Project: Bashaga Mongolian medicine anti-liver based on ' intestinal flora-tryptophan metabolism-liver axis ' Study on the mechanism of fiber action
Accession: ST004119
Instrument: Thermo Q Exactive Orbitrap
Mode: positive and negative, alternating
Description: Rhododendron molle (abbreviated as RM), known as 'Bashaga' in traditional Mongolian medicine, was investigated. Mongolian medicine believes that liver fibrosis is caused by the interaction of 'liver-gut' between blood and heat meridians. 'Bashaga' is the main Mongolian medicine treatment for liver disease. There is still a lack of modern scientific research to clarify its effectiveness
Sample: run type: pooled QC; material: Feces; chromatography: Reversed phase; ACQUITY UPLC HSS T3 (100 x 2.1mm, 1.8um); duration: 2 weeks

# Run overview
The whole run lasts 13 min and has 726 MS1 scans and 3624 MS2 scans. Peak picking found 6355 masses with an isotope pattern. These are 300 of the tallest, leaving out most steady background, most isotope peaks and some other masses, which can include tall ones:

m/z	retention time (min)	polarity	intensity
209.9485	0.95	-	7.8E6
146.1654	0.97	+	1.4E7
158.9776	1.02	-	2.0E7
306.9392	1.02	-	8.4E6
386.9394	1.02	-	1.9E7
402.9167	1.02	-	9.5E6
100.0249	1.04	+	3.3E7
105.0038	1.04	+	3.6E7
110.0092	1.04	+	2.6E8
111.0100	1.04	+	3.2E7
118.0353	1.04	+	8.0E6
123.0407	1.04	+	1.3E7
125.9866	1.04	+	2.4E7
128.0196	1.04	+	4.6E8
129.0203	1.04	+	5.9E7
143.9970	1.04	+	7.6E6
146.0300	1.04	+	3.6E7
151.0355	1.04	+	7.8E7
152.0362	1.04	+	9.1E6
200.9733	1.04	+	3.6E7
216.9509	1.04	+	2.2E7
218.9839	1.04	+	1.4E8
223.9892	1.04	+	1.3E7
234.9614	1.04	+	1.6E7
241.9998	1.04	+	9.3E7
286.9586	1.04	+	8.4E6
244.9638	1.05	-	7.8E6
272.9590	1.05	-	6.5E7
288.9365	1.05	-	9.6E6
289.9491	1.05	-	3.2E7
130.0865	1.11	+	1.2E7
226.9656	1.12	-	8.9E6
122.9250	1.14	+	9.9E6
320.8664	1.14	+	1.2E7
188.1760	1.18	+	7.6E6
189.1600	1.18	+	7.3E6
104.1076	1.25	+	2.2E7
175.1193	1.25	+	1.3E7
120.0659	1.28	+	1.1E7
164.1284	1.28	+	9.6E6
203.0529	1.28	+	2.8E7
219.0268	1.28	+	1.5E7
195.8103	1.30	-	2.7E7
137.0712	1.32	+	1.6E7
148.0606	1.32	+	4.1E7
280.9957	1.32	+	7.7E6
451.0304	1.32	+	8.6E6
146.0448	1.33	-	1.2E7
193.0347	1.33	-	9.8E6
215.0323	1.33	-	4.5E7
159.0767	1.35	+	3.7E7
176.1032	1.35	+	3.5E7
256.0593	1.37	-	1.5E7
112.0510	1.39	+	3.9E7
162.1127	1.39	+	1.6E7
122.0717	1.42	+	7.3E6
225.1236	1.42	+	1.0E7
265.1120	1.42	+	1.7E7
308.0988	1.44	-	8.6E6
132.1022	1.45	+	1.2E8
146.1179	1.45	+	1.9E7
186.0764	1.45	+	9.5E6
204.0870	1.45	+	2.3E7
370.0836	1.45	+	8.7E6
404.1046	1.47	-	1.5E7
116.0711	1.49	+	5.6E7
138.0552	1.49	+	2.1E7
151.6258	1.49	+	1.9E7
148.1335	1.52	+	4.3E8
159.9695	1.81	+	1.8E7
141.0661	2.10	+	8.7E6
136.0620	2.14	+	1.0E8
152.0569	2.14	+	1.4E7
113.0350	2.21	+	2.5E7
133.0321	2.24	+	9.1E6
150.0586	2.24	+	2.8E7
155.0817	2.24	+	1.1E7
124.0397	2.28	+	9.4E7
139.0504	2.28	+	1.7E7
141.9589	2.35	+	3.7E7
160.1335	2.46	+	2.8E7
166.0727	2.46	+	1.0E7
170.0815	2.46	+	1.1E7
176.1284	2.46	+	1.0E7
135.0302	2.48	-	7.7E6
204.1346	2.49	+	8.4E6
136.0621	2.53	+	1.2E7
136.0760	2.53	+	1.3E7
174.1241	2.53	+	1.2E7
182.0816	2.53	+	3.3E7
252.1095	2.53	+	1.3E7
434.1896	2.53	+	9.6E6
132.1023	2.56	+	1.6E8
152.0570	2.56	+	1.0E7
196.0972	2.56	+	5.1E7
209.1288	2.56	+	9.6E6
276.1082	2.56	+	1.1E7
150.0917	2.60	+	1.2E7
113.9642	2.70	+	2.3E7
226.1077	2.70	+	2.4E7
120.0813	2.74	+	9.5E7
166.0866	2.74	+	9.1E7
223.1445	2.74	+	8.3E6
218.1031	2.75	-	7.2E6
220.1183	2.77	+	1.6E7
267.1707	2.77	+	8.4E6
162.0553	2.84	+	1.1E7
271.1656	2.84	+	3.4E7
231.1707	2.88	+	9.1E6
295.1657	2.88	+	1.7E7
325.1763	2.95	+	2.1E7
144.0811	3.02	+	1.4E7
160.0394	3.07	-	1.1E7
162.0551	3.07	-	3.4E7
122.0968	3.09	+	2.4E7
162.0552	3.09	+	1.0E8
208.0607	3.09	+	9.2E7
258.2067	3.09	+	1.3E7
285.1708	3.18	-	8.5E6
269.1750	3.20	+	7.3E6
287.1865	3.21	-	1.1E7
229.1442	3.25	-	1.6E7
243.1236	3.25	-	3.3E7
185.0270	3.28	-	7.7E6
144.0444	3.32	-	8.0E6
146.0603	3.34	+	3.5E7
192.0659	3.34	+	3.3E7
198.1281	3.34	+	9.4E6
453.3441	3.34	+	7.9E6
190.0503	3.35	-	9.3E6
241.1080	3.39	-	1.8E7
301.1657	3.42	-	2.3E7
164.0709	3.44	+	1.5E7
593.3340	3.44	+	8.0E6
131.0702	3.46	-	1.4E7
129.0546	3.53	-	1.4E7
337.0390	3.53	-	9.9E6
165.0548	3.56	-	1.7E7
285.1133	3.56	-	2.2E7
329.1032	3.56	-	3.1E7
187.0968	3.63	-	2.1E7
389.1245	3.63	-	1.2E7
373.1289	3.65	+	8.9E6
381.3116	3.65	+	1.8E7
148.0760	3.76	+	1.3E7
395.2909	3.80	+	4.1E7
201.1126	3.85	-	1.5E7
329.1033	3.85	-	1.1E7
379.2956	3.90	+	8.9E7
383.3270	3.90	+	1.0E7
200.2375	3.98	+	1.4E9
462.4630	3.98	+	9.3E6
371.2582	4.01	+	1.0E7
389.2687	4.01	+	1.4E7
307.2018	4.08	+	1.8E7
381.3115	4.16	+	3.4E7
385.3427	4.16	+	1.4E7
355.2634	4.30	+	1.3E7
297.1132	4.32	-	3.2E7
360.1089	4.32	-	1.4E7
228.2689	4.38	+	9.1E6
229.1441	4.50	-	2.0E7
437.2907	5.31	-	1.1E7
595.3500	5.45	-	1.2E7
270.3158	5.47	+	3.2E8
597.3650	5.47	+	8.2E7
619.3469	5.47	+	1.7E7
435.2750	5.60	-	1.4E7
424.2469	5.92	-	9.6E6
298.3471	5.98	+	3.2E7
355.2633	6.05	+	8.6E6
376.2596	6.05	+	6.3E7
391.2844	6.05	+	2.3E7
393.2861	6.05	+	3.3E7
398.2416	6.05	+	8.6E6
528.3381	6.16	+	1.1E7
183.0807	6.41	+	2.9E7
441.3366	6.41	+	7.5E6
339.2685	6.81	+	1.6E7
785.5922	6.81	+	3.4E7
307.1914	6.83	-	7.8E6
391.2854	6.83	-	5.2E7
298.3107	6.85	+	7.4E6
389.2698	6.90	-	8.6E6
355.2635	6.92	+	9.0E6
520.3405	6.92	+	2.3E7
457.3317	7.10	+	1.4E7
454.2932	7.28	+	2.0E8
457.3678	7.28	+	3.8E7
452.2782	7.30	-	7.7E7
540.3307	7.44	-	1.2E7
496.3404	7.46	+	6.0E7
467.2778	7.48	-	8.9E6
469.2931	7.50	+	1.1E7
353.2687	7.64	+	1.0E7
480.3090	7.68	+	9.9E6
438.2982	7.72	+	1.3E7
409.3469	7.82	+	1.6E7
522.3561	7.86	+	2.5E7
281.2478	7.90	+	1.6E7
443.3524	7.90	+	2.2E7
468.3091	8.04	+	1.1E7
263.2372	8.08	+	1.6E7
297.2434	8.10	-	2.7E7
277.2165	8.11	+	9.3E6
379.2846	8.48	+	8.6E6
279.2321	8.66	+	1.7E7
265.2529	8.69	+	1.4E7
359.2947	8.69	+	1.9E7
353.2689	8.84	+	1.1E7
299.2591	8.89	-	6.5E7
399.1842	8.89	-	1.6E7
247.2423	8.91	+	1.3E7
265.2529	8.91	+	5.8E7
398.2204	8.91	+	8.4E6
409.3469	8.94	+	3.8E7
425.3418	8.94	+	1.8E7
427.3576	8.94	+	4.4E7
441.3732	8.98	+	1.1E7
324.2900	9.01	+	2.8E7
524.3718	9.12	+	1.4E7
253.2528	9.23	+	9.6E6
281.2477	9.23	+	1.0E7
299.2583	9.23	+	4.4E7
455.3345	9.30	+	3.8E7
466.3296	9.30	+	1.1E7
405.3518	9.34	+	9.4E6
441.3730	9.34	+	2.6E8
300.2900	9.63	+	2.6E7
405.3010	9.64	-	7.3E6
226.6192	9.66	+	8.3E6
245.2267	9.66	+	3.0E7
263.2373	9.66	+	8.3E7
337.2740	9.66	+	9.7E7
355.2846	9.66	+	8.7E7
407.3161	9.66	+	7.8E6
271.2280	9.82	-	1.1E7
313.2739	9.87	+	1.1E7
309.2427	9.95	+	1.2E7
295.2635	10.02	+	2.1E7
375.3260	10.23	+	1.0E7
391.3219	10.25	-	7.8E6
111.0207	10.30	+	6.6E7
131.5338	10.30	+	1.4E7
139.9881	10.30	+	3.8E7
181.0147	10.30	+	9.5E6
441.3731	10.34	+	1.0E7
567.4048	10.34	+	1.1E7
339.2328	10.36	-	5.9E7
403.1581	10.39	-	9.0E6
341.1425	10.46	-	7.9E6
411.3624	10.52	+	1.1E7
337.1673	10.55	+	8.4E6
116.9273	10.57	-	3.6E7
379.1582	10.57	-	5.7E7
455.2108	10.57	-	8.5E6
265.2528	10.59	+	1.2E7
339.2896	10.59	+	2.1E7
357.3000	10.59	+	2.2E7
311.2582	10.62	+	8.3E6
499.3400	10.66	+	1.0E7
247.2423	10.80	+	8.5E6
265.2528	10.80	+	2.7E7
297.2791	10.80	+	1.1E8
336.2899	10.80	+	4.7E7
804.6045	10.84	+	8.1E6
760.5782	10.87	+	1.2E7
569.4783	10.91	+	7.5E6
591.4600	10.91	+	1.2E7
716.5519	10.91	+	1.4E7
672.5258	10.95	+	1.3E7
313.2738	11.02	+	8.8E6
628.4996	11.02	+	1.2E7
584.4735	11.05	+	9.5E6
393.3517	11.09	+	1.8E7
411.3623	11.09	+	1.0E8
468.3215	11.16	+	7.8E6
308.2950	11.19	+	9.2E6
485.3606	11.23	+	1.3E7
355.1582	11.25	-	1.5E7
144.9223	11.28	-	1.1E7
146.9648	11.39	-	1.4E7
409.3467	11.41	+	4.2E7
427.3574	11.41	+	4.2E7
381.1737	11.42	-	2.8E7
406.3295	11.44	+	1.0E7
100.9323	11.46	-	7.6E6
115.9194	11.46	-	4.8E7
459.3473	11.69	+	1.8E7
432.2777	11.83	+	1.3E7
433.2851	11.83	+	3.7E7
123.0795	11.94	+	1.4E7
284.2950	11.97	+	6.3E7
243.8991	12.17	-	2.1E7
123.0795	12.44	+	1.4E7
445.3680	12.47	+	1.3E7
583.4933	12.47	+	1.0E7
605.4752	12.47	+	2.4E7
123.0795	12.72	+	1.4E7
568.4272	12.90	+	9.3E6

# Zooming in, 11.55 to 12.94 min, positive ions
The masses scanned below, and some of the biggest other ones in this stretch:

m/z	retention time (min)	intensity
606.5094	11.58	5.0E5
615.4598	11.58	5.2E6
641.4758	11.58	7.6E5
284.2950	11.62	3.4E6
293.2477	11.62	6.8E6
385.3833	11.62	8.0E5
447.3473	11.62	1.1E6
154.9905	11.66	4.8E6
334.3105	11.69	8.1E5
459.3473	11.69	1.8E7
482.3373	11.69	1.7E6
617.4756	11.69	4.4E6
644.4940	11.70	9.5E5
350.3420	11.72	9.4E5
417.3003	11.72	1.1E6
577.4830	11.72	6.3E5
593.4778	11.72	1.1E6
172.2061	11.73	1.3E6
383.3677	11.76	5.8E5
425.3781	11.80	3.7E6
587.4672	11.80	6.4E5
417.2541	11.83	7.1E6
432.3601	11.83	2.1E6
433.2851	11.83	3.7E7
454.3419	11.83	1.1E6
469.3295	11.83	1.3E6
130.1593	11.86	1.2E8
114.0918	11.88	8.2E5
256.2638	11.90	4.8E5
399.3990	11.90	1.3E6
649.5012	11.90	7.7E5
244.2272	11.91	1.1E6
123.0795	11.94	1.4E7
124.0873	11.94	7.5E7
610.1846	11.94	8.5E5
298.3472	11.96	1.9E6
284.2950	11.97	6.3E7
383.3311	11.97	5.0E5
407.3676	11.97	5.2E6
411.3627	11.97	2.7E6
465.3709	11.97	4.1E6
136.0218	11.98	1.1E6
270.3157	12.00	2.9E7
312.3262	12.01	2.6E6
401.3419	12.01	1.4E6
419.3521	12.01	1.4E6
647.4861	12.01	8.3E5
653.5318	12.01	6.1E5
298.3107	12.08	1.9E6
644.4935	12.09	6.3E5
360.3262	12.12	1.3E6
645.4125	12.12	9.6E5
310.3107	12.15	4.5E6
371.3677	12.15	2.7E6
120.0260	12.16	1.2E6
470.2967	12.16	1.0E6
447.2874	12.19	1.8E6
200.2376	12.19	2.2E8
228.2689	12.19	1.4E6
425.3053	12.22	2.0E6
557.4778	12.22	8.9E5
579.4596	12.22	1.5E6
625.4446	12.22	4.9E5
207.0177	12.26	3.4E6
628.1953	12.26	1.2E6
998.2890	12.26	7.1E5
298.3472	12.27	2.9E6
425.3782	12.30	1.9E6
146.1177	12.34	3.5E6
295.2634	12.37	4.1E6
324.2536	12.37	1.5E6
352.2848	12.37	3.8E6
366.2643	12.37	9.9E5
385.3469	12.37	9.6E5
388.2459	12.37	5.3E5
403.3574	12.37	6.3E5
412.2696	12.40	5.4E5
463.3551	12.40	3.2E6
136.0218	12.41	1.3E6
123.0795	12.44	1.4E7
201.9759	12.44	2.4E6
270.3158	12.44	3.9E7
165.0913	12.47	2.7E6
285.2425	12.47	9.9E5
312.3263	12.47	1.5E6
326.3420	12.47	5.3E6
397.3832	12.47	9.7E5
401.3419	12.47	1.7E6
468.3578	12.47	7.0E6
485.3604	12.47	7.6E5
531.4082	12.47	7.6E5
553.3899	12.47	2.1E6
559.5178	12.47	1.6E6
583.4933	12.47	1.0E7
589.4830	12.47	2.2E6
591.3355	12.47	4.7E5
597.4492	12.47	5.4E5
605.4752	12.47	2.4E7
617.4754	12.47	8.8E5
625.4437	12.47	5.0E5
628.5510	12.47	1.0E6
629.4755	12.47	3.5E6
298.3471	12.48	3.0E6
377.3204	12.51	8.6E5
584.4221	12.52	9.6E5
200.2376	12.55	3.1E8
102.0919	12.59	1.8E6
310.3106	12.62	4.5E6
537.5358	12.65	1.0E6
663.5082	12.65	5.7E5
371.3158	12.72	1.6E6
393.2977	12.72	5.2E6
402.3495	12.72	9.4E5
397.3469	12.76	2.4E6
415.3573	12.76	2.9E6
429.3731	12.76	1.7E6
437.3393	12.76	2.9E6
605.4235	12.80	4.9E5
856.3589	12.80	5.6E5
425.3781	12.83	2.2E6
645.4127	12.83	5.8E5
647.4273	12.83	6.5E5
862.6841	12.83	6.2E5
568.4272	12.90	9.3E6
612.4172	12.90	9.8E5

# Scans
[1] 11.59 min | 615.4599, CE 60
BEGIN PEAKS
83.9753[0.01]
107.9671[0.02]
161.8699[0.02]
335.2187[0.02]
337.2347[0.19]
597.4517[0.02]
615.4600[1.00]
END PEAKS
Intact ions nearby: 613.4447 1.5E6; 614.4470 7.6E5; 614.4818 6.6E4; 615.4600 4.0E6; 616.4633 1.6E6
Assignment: Ion formula probably C36H64NaO6+. A better scan would help confirm this.

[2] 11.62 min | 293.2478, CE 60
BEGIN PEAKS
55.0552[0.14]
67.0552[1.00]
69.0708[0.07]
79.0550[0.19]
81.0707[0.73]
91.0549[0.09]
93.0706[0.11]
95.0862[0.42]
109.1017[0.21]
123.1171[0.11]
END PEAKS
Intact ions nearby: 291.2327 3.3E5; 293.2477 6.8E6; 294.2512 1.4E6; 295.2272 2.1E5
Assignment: Tentatively the lipid FA 18:3 methyl ester (C19H32O2, [M+H]+).
Peak formulas, by exact mass: m/z 55.0552 C4H7+ | m/z 67.0552 C5H7+ | m/z 69.0708 C5H9+ | m/z 79.0550 C6H7+ | m/z 81.0707 C6H9+ | m/z 91.0549 C7H7+ | m/z 93.0706 C7H9+ | m/z 95.0862 C7H11+ | m/z 109.1017 C8H13+ | m/z 123.1171 C9H15+

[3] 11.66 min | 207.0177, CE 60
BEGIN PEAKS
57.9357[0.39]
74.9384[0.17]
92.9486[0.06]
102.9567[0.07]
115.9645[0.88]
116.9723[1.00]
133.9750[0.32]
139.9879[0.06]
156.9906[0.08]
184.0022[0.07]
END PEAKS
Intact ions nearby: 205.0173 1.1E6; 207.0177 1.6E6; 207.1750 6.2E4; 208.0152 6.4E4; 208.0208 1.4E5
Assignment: Likely inorganic or metal-containing ion.

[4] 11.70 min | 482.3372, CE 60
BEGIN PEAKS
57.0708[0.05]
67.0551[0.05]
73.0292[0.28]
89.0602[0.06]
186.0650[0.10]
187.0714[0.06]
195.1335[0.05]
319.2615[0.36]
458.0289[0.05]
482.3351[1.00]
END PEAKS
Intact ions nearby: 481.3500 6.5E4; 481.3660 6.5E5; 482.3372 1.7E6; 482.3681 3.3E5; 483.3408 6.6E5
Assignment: Low-mass fragments fit 89.0602 C4H9O2+, 73.0292 C3H5O2+. Possible markers: 89.0602 (polyethylene glycol unit). No formula scored well. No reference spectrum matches.

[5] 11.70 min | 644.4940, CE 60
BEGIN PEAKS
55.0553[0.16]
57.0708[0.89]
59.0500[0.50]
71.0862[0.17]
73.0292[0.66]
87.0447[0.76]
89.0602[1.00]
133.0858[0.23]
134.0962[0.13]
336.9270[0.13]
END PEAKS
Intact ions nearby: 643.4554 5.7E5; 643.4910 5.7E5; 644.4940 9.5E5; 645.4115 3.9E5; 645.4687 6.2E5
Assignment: Ion C32H70NO11+, likely [M+NH4]+ of C32H66O11; structure open.
Structure candidates for C32H66O11 [M+NH4]+, most likely first: CCCCCCCCCCCCOCCOCCOCCOCCOCCOCCOCCOCCOCCOCCO, p=0.62 | other, p=0.38
Peak formulas, by exact mass: m/z 55.0553 C4H7+ | m/z 57.0708 C4H9+ | m/z 59.0500 C3H7O+ | m/z 71.0862 C5H11+ | m/z 73.0292 C3H5O2+ | m/z 87.0447 C4H7O2+ | m/z 89.0602 C4H9O2+ | m/z 133.0858 C6H13O3+

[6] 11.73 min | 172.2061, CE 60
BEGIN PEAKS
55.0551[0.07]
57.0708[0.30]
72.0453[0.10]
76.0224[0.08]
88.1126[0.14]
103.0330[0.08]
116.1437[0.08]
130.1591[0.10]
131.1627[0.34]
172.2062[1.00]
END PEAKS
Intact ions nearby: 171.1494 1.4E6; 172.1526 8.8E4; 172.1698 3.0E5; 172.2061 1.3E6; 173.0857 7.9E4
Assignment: Ion C11H26N+, likely [M+H]+ of C11H25N; structure open.

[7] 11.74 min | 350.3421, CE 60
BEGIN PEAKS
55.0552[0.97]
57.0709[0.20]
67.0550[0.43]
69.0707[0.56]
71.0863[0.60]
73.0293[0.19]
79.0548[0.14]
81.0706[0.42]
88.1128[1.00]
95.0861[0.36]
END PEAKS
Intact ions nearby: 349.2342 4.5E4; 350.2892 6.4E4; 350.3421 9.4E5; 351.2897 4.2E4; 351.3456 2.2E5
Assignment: Likely amylamine-C18:2, CCCCCC=CCC=CCCCCCCCC(=O)NCCCCC or a close isomer (C23H43NO, [M+H]+). Class: Fatty Acyls.
Structure candidates for C23H43NO [M+H]+, most likely first: amylamine-C18:2, CCCCCC=CCC=CCCCCCCCC(=O)NCCCCC, p=0.35 | other, p=0.65
Peak formulas, by exact mass: m/z 55.0552 C4H7+ | m/z 57.0709 C4H9+ | m/z 67.0550 C5H7+ | m/z 69.0707 C5H9+ | m/z 71.0863 C5H11+ | m/z 79.0548 C6H7+ | m/z 81.0706 C6H9+ | m/z 88.1128 C5H14N+ | m/z 95.0861 C7H11+

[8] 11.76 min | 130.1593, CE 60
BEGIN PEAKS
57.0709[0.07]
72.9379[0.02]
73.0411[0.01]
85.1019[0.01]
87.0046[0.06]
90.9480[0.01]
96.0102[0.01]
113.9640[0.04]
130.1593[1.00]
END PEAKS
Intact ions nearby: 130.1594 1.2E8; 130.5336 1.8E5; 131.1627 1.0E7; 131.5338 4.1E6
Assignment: Ion formula probably C8H20N+.

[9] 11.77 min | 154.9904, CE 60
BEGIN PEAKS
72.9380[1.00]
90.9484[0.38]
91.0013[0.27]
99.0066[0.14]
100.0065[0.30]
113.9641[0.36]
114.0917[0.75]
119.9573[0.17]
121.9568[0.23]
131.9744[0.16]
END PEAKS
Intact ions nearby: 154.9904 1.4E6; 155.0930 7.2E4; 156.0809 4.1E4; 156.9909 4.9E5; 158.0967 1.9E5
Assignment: Likely inorganic or metal-containing ion.

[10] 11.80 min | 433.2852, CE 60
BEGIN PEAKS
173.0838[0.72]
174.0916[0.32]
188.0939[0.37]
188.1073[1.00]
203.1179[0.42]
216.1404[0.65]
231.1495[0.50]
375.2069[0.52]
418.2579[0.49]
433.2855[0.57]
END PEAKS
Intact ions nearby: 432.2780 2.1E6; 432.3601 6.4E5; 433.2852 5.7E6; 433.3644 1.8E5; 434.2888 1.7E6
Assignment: Likely CCOc1ccc2c(c1)C(C)=CC(C)(C)N2c1cc(OCC)cc2c1NC(C)(C)C=C2C (C28H36N2O2, [M+H]+).
Structure candidates for C28H36N2O2 [M+H]+, most likely first: CCOc1ccc2c(c1)C(C)=CC(C)(C)N2c1cc(OCC)cc2c1NC(C)(C)C=C2C, p=0.73 | other, p=0.27
Peak formulas, by exact mass: m/z 173.0838 C11H11NO+• | m/z 174.0916 C11H12NO+ | m/z 188.1073 C12H14NO+ | m/z 216.1404 C14H18NO+ | m/z 231.1495 C14H19N2O+ | m/z 433.2855 C28H37N2O2+ precursor

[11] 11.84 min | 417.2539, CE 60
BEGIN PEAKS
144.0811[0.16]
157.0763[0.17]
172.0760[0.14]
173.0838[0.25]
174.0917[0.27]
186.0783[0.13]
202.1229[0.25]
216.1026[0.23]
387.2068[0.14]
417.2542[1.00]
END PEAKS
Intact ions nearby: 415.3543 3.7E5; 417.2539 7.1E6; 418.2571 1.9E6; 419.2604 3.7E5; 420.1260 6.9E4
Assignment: No formula scored well. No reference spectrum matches.

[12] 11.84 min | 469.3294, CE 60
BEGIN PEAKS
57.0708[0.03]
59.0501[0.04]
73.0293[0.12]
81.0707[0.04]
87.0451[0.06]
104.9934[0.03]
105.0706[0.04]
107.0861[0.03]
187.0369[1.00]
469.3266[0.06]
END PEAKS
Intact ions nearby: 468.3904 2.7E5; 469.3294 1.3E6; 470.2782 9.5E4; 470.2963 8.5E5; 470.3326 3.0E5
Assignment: Ion formula probably C28H46NaO4+. This ion alone may not settle the call.
Peak formulas, by exact mass: m/z 73.0293 C3H5O2+ | m/z 81.0707 C6H9+ | m/z 87.0451 C4H7O2+ | m/z 187.0369 C9H8NaO3+ | m/z 469.3266 C28H46NaO4+ precursor

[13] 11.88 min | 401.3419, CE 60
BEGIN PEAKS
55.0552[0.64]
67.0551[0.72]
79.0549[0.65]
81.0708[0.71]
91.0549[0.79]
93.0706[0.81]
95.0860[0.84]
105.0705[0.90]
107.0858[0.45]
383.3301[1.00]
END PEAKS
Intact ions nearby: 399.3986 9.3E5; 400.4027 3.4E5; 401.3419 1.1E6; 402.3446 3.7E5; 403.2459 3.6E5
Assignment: Composition C27H45O2+; not identified further. Class: Steroids and steroid derivatives.
Structure candidates for C27H44O2 [M+H]+, most likely first: alfacalcidol, C=C1C(=CC=C2CCCC3(C)C2CCC3C(C)CCCC(C)C)CC(O)CC1O, p=0.20 | Calcidiol, C=C1CCC(O)CC1=CC=C1CCCC2(C)C1CCC2C(C)CCCC(C)(C)O, p=0.09 | C=C1C(=CC=C2CCCC3(C)C2CCC3C(C)CCCC(C)(C)O)CCCC1O, p=0.06 | C=C1CC(O)C(O)CC1=CC=C1CCCC2(C)C1CCC2C(C)CCCC(C)C, p=0.06 | other, p=0.59
Peak formulas, by exact mass: m/z 55.0552 C4H7+ | m/z 67.0551 C5H7+ | m/z 79.0549 C6H7+ | m/z 81.0708 C6H9+ | m/z 91.0549 C7H7+ | m/z 93.0706 C7H9+ | m/z 95.0860 C7H11+ | m/z 105.0705 C8H9+ | m/z 107.0858 C8H11+

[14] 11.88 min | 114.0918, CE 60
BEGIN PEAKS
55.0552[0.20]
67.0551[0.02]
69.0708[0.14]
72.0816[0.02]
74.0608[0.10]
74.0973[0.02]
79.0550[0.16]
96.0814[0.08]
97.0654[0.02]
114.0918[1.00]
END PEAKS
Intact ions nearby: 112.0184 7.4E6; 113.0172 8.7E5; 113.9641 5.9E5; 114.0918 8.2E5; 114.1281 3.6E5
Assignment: Likely Caprolactam, OC1=NCCCCC1 (C6H11NO, [M+H]+). The spectrum may be mixed.
Structure candidates for C6H11NO [M+H]+, most likely first: Caprolactam, OC1=NCCCCC1, p=0.70 | Cyclohexanone oxime, ON=C1CCCCC1, p=0.07 | other, p=0.23
Peak formulas, by exact mass: m/z 55.0552 C4H7+ loss of C2H5NO | m/z 67.0551 C5H7+ loss of CH5NO | m/z 69.0708 C5H9+ loss of CH3NO | m/z 72.0816 C4H10N+ loss of C2H2O | m/z 74.0608 C3H8NO+ loss of C3H4 | m/z 79.0550 C6H7+ loss of H2O + NH3 | m/z 96.0814 C6H10N+ loss of H2O | m/z 97.0654 C6H9O+ loss of NH3 | m/z 114.0918 C6H12NO+ precursor

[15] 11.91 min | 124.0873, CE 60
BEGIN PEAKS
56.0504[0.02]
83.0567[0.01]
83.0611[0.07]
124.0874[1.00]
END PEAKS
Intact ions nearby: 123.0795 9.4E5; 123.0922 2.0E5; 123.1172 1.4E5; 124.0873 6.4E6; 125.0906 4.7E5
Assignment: Ion formula probably C6H10N3+.
Peak formulas, by exact mass: m/z 56.0504 C3H6N+ loss of C3H4N2 | m/z 83.0611 C4H7N2+ loss of C2H3N | m/z 124.0874 C6H10N3+ precursor

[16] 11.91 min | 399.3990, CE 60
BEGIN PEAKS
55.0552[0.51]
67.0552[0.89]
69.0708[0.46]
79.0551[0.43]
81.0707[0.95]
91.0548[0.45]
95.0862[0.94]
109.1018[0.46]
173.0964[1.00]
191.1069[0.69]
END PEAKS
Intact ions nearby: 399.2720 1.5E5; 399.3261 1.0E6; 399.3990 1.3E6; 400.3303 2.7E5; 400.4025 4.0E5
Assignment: Ion formula probably C29H51+.
Peak formulas, by exact mass: m/z 55.0552 C4H7+ | m/z 67.0552 C5H7+ | m/z 69.0708 C5H9+ | m/z 79.0551 C6H7+ | m/z 81.0707 C6H9+ | m/z 91.0548 C7H7+ | m/z 95.0862 C7H11+ | m/z 109.1018 C8H13+

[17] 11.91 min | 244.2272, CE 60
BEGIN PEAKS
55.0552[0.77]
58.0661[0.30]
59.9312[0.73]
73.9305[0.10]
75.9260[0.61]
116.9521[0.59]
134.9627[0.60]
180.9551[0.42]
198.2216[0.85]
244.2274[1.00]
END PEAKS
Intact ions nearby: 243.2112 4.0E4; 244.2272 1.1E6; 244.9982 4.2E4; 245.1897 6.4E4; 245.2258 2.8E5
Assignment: Ion C14H30NO2+, likely [M+H]+ of C14H29NO2; structure open. Much of the strong signal is not assigned to this ion.

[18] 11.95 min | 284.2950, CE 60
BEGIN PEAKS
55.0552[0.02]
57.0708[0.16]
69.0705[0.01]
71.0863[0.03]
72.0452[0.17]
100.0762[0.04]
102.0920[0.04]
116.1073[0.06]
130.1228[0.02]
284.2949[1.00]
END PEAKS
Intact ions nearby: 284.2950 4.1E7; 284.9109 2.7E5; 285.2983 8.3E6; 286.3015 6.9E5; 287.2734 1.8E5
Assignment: [M+H]+ of C18H37NO; a weak lead is N,N-dimethylhexadecanamide, CCCCCCCCCCCCCCCC(=O)N(C)C or something close to it. Class: Fatty Acyls.
Peak formulas, by exact mass: m/z 55.0552 C4H7+ | m/z 57.0708 C4H9+ | m/z 69.0705 C5H9+ | m/z 71.0863 C5H11+ | m/z 72.0452 C3H6NO+ | m/z 100.0762 C5H10NO+ | m/z 102.0920 C5H12NO+ | m/z 116.1073 C6H14NO+ | m/z 130.1228 C7H16NO+ | m/z 284.2949 C18H38NO+ precursor

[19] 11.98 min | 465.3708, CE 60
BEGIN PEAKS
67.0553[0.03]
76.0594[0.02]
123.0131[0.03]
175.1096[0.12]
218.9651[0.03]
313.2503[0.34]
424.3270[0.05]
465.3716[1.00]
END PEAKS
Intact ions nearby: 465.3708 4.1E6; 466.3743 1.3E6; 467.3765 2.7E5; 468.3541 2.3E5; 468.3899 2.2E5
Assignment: Ion formula probably C30H50NaO2+. A better scan would help confirm this.

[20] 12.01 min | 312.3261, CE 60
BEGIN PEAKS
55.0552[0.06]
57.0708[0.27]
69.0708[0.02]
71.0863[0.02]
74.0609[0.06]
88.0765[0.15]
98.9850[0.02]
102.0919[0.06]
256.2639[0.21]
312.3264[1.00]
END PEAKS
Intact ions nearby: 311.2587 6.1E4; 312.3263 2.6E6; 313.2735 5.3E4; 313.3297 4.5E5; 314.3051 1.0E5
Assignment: [M+H]+ of C20H41NO; a weak lead is N-(4-methylpentyl)tetradecanamide, CCCCCCCCCCCCCC(=O)NCCCC(C)C or something close to it. Class: Fatty Acyls.
Peak formulas, by exact mass: m/z 55.0552 C4H7+ | m/z 57.0708 C4H9+ | m/z 69.0708 C5H9+ | m/z 71.0863 C5H11+ | m/z 74.0609 C3H8NO+ | m/z 88.0765 C4H10NO+ | m/z 102.0919 C5H12NO+ | m/z 312.3264 C20H42NO+ precursor

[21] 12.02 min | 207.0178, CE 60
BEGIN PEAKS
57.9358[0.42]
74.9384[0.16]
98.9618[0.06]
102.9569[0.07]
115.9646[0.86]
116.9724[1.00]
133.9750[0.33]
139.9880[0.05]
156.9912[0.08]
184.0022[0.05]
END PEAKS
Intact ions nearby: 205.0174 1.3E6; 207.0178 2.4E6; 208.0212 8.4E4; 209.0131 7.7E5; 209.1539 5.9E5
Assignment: Likely inorganic or metal-containing ion.

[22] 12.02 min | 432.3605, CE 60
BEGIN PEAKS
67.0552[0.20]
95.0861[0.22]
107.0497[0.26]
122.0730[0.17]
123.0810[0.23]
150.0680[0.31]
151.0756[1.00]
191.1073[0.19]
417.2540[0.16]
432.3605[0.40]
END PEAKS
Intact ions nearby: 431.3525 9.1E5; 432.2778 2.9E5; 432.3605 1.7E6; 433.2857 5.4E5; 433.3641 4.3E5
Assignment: Low-mass fragments fit 123.0810 C8H11O+, 107.0497 C7H7O+, 95.0861 C7H11+. No formula scored well. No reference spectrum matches.

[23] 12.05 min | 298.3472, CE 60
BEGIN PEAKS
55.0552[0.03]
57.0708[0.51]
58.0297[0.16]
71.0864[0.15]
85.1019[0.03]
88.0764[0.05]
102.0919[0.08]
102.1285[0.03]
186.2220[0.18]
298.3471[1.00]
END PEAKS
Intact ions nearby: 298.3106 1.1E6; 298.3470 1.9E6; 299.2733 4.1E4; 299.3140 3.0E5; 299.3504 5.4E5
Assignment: Composition C20H44N+; not identified further. Class: Organonitrogen compounds.
Peak formulas, by exact mass: m/z 55.0552 C4H7+ | m/z 57.0708 C4H9+ | m/z 71.0864 C5H11+ | m/z 85.1019 C6H13+ | m/z 102.1285 C6H16N+ | m/z 186.2220 C12H28N+ | m/z 298.3471 C20H44N+ precursor

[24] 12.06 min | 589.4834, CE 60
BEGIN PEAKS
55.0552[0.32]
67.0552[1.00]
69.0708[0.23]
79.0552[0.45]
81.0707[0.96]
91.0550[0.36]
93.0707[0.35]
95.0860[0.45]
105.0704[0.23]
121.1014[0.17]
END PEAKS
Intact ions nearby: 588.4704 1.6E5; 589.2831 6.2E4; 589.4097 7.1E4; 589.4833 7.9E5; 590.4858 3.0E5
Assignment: Ion formula probably C37H65O5+.
Structure candidates for C37H64O5 [M+H]+, most likely first: CCCCCCCCCCC1OC1CCC1OC1CCC1OC1CCCCCCCCCCCCC1=CC(C)OC1=O, p=0.11 | other, p=0.89
Peak formulas, by exact mass: m/z 55.0552 C4H7+ | m/z 67.0552 C5H7+ | m/z 69.0708 C5H9+ | m/z 79.0552 C6H7+ | m/z 81.0707 C6H9+ | m/z 91.0550 C7H7+ | m/z 93.0707 C7H9+ | m/z 95.0860 C7H11+ | m/z 105.0704 C8H9+ | m/z 121.1014 C9H13+

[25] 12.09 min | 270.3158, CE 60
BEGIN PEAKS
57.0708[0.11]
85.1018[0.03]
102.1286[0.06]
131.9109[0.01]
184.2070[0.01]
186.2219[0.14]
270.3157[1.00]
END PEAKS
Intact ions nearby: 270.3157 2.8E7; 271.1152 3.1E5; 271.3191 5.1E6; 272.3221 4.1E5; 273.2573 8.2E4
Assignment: Composition C18H40N+; not identified further. Class: Organonitrogen compounds.
Peak formulas, by exact mass: m/z 57.0708 C4H9+ | m/z 85.1018 C6H13+ | m/z 102.1286 C6H16N+ | m/z 184.2070 C12H26N+ loss of C6H14 | m/z 186.2219 C12H28N+ loss of C6H12 | m/z 270.3157 C18H40N+ precursor

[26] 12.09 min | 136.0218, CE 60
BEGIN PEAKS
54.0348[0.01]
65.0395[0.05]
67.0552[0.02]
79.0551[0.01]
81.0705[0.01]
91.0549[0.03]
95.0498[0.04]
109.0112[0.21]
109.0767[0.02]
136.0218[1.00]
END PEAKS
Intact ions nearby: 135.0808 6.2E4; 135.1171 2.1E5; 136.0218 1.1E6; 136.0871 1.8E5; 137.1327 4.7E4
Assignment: Composition C7H6NS+; not identified further. Class: Benzothiazoles.
Peak formulas, by exact mass: m/z 54.0348 C3H4N+ loss of C4H2S | m/z 65.0395 C5H5+ loss of C2HNS | m/z 109.0112 C6H5S+ loss of HCN | m/z 136.0218 C7H6NS+ precursor

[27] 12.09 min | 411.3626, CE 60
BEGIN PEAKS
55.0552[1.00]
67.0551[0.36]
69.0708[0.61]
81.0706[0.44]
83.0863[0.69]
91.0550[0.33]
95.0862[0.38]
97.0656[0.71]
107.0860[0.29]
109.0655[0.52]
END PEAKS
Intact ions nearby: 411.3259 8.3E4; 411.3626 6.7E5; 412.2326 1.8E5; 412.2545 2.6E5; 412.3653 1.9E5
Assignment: Ion C29H47O+, likely [M+H]+ of C29H46O; structure open. Class: Steroids and steroid derivatives.
Structure candidates for C29H46O [M+H]+, most likely first: Stigmasta-4,22-dien-3-one, CCC(C=CC(C)C1CCC2C3CCC4=CC(=O)CCC4(C)C3CCC12C)C(C)C, p=0.43 | CCOC1=CC2=CCC3C(CCC4(C)C(C(C)C=CCC(C)C)CCC34)C2(C)CC1, p=0.10 | C=C1CCC(O)CC1=CC=C1CCCC2(C)C1CCC2C(C)C=CC(CC)C(C)C, p=0.05 | CC(=CC(C)C1CCC2C3CCC4=CC(=O)CCC4(C)C3CCC12C)C(C)C(C)C, p=0.03 | other, p=0.39
Peak formulas, by exact mass: m/z 55.0552 C4H7+ | m/z 67.0551 C5H7+ | m/z 69.0708 C5H9+ | m/z 81.0706 C6H9+ | m/z 83.0863 C6H11+ | m/z 91.0550 C7H7+ | m/z 95.0862 C7H11+ | m/z 97.0656 C6H9O+ | m/z 107.0860 C8H11+ | m/z 109.0655 C7H9O+

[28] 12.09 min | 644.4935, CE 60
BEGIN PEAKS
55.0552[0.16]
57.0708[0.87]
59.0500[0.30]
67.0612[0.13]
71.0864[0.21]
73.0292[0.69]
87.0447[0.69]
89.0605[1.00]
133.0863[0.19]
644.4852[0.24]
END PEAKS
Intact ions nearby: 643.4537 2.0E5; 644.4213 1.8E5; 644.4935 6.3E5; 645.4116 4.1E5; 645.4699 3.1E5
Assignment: Ion C32H70NO11+, likely [M+NH4]+ of C32H66O11; structure open.
Structure candidates for C32H66O11 [M+NH4]+, most likely first: CCCCCCCCCCCCOCCOCCOCCOCCOCCOCCOCCOCCOCCOCCO, p=0.62 | other, p=0.38
Peak formulas, by exact mass: m/z 55.0552 C4H7+ | m/z 57.0708 C4H9+ | m/z 59.0500 C3H7O+ | m/z 71.0864 C5H11+ | m/z 73.0292 C3H5O2+ | m/z 87.0447 C4H7O2+ | m/z 89.0605 C4H9O2+ | m/z 133.0863 C6H13O3+

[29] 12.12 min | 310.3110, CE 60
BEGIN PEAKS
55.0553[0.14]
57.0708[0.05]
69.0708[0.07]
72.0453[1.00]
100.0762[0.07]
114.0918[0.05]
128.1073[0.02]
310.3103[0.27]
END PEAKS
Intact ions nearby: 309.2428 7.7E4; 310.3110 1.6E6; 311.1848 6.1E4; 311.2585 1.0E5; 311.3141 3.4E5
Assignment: Probably FA 18:1 amide of dimethylamine, C20H39NO, as [M+H]+.
Peak formulas, by exact mass: m/z 55.0553 C4H7+ | m/z 57.0708 C4H9+ | m/z 69.0708 C5H9+ | m/z 72.0453 C3H6NO+ | m/z 100.0762 C5H10NO+ | m/z 114.0918 C6H12NO+ | m/z 310.3103 C20H40NO+ precursor

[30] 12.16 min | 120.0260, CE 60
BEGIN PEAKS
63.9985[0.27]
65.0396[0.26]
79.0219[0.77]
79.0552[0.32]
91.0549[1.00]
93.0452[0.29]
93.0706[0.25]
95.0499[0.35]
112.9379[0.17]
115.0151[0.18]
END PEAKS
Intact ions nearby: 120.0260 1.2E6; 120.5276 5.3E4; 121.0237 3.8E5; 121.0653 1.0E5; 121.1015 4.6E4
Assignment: No formula scored well. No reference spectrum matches.

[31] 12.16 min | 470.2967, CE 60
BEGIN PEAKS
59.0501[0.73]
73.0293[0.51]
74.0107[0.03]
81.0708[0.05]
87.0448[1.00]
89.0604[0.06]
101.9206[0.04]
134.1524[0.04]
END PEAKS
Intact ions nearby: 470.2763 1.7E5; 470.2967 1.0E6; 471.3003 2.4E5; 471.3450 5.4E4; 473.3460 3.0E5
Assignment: Ion formula probably C21H44NO10+.
Peak formulas, by exact mass: m/z 59.0501 C3H7O+ | m/z 73.0293 C3H5O2+ | m/z 81.0708 C6H9+ | m/z 87.0448 C4H7O2+ | m/z 89.0604 C4H9O2+

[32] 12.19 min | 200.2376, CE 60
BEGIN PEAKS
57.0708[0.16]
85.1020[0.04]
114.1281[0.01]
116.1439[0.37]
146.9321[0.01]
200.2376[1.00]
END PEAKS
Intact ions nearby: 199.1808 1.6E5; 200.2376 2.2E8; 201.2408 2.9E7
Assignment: Composition C13H30N+; not identified further. Class: Organonitrogen compounds.
Peak formulas, by exact mass: m/z 57.0708 C4H9+ | m/z 85.1020 C6H13+ | m/z 116.1439 C7H18N+ loss of C6H12 | m/z 200.2376 C13H30N+ precursor

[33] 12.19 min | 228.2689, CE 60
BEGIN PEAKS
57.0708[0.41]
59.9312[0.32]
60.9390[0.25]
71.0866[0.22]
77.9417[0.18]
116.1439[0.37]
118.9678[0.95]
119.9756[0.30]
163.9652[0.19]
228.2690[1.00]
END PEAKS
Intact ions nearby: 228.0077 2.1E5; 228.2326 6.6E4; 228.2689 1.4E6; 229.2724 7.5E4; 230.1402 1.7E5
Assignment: Ion formula probably C15H34N+. Much of the strong signal is not assigned to this ion.

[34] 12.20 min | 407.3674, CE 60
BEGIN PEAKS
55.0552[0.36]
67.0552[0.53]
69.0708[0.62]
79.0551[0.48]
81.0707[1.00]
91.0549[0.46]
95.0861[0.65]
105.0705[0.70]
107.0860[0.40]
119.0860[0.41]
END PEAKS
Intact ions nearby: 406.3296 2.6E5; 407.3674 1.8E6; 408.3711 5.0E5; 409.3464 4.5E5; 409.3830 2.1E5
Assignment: Composition C30H47+; not identified further.
Peak formulas, by exact mass: m/z 55.0552 C4H7+ | m/z 67.0552 C5H7+ | m/z 69.0708 C5H9+ | m/z 79.0551 C6H7+ | m/z 81.0707 C6H9+ | m/z 91.0549 C7H7+ | m/z 95.0861 C7H11+ | m/z 105.0705 C8H9+ | m/z 107.0860 C8H11+ | m/z 119.0860 C9H11+

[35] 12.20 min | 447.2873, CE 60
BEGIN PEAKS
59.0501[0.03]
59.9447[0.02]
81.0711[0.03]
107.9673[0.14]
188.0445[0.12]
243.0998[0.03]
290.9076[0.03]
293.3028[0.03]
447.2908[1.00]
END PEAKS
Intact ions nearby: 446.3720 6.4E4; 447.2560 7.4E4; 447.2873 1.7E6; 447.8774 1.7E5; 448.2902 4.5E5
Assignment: Ion C28H40NaO3+, likely [M+Na]+ of C28H40O3; structure open. Class: Prenol lipids. This ion alone may not settle the call.
Peak formulas, by exact mass: m/z 59.0501 C3H7O+ | m/z 81.0711 C6H9+ | m/z 188.0445 C9H9NaO3+• | m/z 243.0998 C13H16NaO3+ | m/z 447.2908 C28H40NaO3+ precursor

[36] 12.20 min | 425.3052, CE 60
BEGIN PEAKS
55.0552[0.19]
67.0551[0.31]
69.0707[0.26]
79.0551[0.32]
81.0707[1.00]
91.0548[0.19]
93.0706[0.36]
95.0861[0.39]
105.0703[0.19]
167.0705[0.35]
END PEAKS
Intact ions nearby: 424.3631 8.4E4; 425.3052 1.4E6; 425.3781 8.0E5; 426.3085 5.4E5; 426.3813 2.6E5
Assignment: Appears at about the same time as scan 35, and the two masses fit one molecule, C28H40O3, as [M+Na]+ there and [M+H]+ here. The ion is then C28H41O3+.
Structure candidates for C28H40O3 [M+H]+, most likely first: COC1=CC(=O)C(C)=C(CC=C(C)CCC=C(C)CCC=C(C)CCC=C(C)C)C1=O, p=0.45 | COC1=CC(=O)C(CC=C(C)CCC=C(C)CCC=C(C)CCC=C(C)C)=C(C)C1=O (in silico), p=0.03 | other, p=0.52
Peak formulas, by exact mass: m/z 55.0552 C4H7+ | m/z 67.0551 C5H7+ | m/z 69.0707 C5H9+ | m/z 79.0551 C6H7+ | m/z 81.0707 C6H9+ | m/z 91.0548 C7H7+ | m/z 93.0706 C7H9+ | m/z 95.0861 C7H11+ | m/z 105.0703 C8H9+ | m/z 167.0705 C9H11O3+

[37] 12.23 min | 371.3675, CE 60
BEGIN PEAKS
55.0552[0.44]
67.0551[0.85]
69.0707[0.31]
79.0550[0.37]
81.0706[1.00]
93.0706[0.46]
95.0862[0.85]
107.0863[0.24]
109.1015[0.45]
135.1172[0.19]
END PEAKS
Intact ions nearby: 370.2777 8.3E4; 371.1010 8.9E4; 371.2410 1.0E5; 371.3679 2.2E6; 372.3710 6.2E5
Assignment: Composition C27H47+; not identified further.
Peak formulas, by exact mass: m/z 55.0552 C4H7+ | m/z 67.0551 C5H7+ | m/z 69.0707 C5H9+ | m/z 79.0550 C6H7+ | m/z 81.0706 C6H9+ | m/z 93.0706 C7H9+ | m/z 95.0862 C7H11+ | m/z 107.0863 C8H11+ | m/z 109.1015 C8H13+ | m/z 135.1172 C10H15+

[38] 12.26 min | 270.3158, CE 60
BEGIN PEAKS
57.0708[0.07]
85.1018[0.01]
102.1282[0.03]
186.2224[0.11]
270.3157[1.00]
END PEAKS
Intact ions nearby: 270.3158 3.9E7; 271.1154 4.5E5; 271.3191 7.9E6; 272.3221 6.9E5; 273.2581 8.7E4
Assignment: Composition C18H40N+; not identified further. Class: Organonitrogen compounds.
Peak formulas, by exact mass: m/z 57.0708 C4H9+ | m/z 85.1018 C6H13+ | m/z 102.1282 C6H16N+ | m/z 186.2224 C12H28N+ loss of C6H12 | m/z 270.3157 C18H40N+ precursor

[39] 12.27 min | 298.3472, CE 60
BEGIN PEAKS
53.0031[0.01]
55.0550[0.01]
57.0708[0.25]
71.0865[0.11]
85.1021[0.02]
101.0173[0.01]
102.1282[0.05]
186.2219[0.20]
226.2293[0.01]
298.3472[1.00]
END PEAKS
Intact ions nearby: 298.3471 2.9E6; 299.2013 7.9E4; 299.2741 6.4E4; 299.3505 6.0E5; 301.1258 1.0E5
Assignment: Composition C20H44N+; not identified further. Class: Organonitrogen compounds.
Peak formulas, by exact mass: m/z 55.0550 C4H7+ | m/z 57.0708 C4H9+ | m/z 71.0865 C5H11+ | m/z 85.1021 C6H13+ | m/z 102.1282 C6H16N+ | m/z 186.2219 C12H28N+ | m/z 298.3472 C20H44N+ precursor

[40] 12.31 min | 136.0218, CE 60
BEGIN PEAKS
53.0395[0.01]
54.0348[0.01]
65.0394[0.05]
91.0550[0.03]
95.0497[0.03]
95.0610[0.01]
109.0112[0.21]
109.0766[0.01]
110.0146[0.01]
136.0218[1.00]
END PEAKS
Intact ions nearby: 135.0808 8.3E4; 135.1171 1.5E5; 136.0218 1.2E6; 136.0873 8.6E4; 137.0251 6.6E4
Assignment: Composition C7H6NS+; not identified further. Class: Benzothiazoles.
Peak formulas, by exact mass: m/z 65.0394 C5H5+ loss of C2HNS | m/z 109.0112 C6H5S+ loss of HCN | m/z 136.0218 C7H6NS+ precursor

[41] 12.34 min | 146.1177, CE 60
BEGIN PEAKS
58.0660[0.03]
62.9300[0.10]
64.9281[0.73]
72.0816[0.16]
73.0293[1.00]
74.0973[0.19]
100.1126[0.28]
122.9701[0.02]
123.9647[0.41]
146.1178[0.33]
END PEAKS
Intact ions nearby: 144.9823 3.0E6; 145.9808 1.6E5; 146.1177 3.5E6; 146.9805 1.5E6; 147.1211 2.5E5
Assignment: Composition C7H16NO2+; not identified further.
Peak formulas, by exact mass: m/z 72.0816 C4H10N+ loss of C3H6O2 | m/z 73.0293 C3H5O2+ loss of C4H11N | m/z 74.0973 C4H12N+ loss of C3H4O2 | m/z 100.1126 C6H14N+ loss of CH2O2 | m/z 146.1178 C7H16NO2+ precursor

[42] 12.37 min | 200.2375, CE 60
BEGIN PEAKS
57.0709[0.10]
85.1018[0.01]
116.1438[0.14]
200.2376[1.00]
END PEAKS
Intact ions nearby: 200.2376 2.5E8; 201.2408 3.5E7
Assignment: Composition C13H30N+; not identified further. Class: Organonitrogen compounds.
Peak formulas, by exact mass: m/z 57.0709 C4H9+ | m/z 85.1018 C6H13+ | m/z 116.1438 C7H18N+ loss of C6H12 | m/z 200.2376 C13H30N+ precursor

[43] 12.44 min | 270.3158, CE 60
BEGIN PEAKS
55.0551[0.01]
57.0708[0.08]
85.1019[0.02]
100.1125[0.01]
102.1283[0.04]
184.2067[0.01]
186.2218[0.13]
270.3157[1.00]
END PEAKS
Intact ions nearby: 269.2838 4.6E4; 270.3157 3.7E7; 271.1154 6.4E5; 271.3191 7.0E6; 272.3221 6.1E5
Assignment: Composition C18H40N+; not identified further. Class: Organonitrogen compounds.
Peak formulas, by exact mass: m/z 57.0708 C4H9+ | m/z 85.1019 C6H13+ | m/z 100.1125 C6H14N+ | m/z 102.1283 C6H16N+ | m/z 184.2067 C12H26N+ loss of C6H14 | m/z 186.2218 C12H28N+ loss of C6H12 | m/z 270.3157 C18H40N+ precursor

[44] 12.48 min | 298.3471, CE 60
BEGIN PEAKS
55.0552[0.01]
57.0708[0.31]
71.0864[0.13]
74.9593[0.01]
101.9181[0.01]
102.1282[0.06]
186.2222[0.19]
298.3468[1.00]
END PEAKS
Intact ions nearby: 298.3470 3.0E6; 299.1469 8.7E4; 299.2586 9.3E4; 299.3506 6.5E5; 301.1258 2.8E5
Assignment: Composition C20H44N+; not identified further. Class: Organonitrogen compounds.
Peak formulas, by exact mass: m/z 55.0552 C4H7+ | m/z 57.0708 C4H9+ | m/z 71.0864 C5H11+ | m/z 102.1282 C6H16N+ | m/z 186.2222 C12H28N+ | m/z 298.3468 C20H44N+ precursor

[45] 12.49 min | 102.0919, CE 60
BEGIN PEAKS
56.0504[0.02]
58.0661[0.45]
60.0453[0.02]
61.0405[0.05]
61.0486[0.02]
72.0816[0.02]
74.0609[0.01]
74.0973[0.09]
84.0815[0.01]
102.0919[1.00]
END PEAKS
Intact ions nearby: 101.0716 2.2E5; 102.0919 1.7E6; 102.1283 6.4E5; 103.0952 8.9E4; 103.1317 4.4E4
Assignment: Composition C5H12NO+; not identified further.
Peak formulas, by exact mass: m/z 56.0504 C3H6N+ loss of C2H6O | m/z 58.0661 C3H8N+ loss of C2H4O | m/z 60.0453 C2H6NO+ loss of C3H6 | m/z 72.0816 C4H10N+ loss of CH2O | m/z 74.0973 C4H12N+ loss of CO | m/z 102.0919 C5H12NO+ precursor

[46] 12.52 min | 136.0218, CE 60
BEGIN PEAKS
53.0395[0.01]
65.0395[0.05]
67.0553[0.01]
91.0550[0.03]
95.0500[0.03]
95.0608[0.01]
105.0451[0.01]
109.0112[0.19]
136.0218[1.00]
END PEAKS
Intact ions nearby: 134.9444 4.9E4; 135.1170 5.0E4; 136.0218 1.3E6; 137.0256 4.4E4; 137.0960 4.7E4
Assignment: Composition C7H6NS+; not identified further. Class: Benzothiazoles.
Peak formulas, by exact mass: m/z 65.0395 C5H5+ loss of C2HNS | m/z 109.0112 C6H5S+ loss of HCN | m/z 136.0218 C7H6NS+ precursor

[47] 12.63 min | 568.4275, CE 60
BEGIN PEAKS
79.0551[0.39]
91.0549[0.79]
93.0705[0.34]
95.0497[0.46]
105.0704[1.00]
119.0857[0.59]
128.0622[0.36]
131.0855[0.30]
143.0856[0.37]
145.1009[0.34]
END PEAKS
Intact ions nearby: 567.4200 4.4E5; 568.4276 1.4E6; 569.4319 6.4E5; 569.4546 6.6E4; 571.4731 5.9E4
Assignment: Low-mass fragments fit 119.0857 C9H11+, 105.0704 C8H9+, 95.0497 C6H7O+, 93.0705 C7H9+, 91.0549 C7H7+, 79.0551 C6H7+. Possible markers: 91.0549 (benzyl or tropylium). No formula scored well. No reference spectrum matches.

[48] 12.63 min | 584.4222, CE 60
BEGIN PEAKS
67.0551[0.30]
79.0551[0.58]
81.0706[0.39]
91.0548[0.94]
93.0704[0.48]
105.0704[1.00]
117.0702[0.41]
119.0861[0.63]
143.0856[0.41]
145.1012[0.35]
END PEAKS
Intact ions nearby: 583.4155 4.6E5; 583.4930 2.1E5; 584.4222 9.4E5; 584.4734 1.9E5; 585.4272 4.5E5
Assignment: Low-mass fragments fit 119.0861 C9H11+, 117.0702 C9H9+, 105.0704 C8H9+, 93.0704 C7H9+, 91.0548 C7H7+, 81.0706 C6H9+, 79.0551 C6H7+, 67.0551 C5H7+. Possible markers: 91.0548 (benzyl or tropylium). No formula scored well. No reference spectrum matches.

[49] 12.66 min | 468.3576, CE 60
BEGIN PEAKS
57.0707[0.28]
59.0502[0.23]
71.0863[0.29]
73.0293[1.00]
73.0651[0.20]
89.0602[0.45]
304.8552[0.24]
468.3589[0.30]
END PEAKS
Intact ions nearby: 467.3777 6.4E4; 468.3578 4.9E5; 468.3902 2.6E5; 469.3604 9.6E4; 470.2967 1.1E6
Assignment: Low-mass fragments fit 89.0602 C4H9O2+, 73.0651 C4H9O+, 71.0863 C5H11+. Possible markers: 89.0602 (polyethylene glycol unit). No formula scored well. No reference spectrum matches.

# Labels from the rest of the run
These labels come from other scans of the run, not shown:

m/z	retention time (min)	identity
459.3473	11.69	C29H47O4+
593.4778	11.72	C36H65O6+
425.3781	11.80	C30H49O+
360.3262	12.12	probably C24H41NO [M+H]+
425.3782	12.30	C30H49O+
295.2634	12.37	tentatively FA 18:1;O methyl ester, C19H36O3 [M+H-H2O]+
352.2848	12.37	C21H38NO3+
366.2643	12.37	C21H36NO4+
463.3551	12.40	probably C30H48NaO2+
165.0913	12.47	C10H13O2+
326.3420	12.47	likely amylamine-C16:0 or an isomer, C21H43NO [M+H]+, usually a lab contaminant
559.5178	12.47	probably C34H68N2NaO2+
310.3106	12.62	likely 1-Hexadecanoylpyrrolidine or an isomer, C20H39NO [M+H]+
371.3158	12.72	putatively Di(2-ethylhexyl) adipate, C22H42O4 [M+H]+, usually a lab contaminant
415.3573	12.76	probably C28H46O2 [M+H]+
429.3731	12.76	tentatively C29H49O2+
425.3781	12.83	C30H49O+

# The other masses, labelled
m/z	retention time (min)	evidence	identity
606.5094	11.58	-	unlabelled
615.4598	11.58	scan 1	tentatively C36H64NaO6+
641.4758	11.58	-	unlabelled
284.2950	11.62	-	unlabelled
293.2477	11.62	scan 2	tentatively FA 18:3 methyl ester, C19H32O2 [M+H]+
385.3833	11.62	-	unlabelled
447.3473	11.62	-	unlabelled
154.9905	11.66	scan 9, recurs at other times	probably an inorganic or metal-containing ion (perhaps background, or a peak's tail)
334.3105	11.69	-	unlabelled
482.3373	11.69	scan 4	unlabelled
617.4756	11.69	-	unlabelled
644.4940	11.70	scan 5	probably C32H66O11 [M+NH4]+
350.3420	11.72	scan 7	likely amylamine-C18:2 or an isomer, C23H43NO [M+H]+
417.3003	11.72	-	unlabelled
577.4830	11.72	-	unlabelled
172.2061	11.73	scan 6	probably C11H25N [M+H]+
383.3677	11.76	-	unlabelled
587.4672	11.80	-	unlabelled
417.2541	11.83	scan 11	unlabelled
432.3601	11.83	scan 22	unlabelled
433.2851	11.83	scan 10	likely CCOc1ccc2c(c1)C(C)=CC(C)(C)N2c1cc(OCC)cc2c1NC(C)(C)C=C2C, C28H36N2O2 [M+H]+, usually a lab contaminant
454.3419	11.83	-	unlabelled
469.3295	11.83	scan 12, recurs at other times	tentatively C28H46NaO4+ (perhaps background, or a peak's tail)
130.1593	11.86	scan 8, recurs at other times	tentatively C8H20N+ (perhaps background, or a peak's tail)
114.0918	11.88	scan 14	likely Caprolactam, C6H11NO [M+H]+ (the spectrum may be mixed), usually a lab contaminant
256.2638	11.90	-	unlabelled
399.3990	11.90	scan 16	tentatively C29H51+
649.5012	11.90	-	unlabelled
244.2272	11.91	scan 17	probably C14H29NO2 [M+H]+ (the spectrum may be mixed)
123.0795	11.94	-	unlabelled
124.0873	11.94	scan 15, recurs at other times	tentatively C6H10N3+ (perhaps background, or a peak's tail)
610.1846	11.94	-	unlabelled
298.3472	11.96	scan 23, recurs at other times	C20H44N+ (perhaps background, or a peak's tail)
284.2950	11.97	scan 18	tentatively N,N-dimethylhexadecanamide or an isomer, C18H37NO [M+H]+, usually a lab contaminant
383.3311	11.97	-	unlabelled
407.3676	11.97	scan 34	C30H47+
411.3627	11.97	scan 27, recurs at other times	probably C29H46O [M+H]+ (perhaps background, or a peak's tail)
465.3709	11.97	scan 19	tentatively C30H50NaO2+
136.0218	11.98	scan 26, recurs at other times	C7H6NS+ (perhaps background, or a peak's tail)
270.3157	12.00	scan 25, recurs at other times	C18H40N+ (perhaps background, or a peak's tail)
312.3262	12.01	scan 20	tentatively N-(4-methylpentyl)tetradecanamide or an isomer, C20H41NO [M+H]+
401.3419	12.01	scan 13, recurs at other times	C27H45O2+ (perhaps background, or a peak's tail)
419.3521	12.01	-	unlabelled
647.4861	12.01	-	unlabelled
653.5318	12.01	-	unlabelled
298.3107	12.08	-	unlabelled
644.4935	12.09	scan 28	probably C32H66O11 [M+NH4]+
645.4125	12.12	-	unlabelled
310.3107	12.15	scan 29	likely FA 18:1 amide of dimethylamine, C20H39NO [M+H]+, usually a lab contaminant
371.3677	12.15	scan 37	C27H47+
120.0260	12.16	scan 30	unlabelled
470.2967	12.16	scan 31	tentatively C21H44NO10+
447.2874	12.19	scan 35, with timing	probably [M+Na]+ of the molecule that gives 425.3053 (C28H40O3)
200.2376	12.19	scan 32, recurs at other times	C13H30N+ (perhaps background, or a peak's tail)
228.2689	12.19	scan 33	tentatively C15H34N+ (the spectrum may be mixed)
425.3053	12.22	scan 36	probably C28H40O3 [M+H]+
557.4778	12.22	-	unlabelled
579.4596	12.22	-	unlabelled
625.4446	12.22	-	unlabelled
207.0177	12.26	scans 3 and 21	probably an inorganic or metal-containing ion
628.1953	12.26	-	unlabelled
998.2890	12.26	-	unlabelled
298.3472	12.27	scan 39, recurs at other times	C20H44N+ (perhaps background, or a peak's tail)
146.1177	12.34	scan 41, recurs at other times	C7H16NO2+ (perhaps background, or a peak's tail)
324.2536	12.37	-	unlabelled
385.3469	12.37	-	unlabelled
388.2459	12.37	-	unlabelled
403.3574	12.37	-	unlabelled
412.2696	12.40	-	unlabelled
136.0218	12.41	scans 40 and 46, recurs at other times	C7H6NS+ (perhaps background, or a peak's tail)
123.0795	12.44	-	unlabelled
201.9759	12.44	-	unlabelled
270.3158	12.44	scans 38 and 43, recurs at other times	C18H40N+ (perhaps background, or a peak's tail)
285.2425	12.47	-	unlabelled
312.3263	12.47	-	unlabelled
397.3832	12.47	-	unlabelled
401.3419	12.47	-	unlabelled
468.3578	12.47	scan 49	unlabelled
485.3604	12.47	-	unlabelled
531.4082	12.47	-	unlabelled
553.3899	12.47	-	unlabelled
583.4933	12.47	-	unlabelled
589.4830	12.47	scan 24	tentatively C37H65O5+
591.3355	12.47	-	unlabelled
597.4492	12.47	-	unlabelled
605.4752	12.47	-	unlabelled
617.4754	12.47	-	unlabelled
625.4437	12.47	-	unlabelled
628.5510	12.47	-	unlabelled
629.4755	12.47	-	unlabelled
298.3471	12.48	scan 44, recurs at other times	C20H44N+ (perhaps background, or a peak's tail)
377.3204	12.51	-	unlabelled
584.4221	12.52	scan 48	unlabelled
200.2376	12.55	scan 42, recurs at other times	C13H30N+ (perhaps background, or a peak's tail)
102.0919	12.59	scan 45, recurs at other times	C5H12NO+ (perhaps background, or a peak's tail)
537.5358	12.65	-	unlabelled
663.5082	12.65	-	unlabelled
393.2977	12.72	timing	probably [M+Na]+ of the molecule that gives 371.3158 (putatively Di(2-ethylhexyl) adipate), usually a lab contaminant
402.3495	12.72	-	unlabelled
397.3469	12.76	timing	probably [M+H-H2O]+ of the molecule that gives 415.3573 (C28H46O2)
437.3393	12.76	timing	probably [M+Na]+ of the molecule that gives 415.3573 (C28H46O2)
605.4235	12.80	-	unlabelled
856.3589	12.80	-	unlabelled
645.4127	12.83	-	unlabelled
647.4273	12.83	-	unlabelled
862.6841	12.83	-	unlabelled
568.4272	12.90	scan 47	unlabelled
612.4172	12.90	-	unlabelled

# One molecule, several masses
- At 12.22 min, 2 masses probably come from one molecule, C28H40O3: 425.3053 [M+H]+ and 447.2874 [M+Na]+.
- At 12.72 min, 2 masses probably come from one molecule, putatively Di(2-ethylhexyl) adipate (C22H42O4), usually a lab contaminant: 371.3158 [M+H]+ and 393.2977 [M+Na]+.
- At 12.76 min, 3 masses probably come from one molecule, C28H46O2: 415.3573 [M+H]+, 437.3393 [M+Na]+ and 397.3469 [M+H-H2O]+.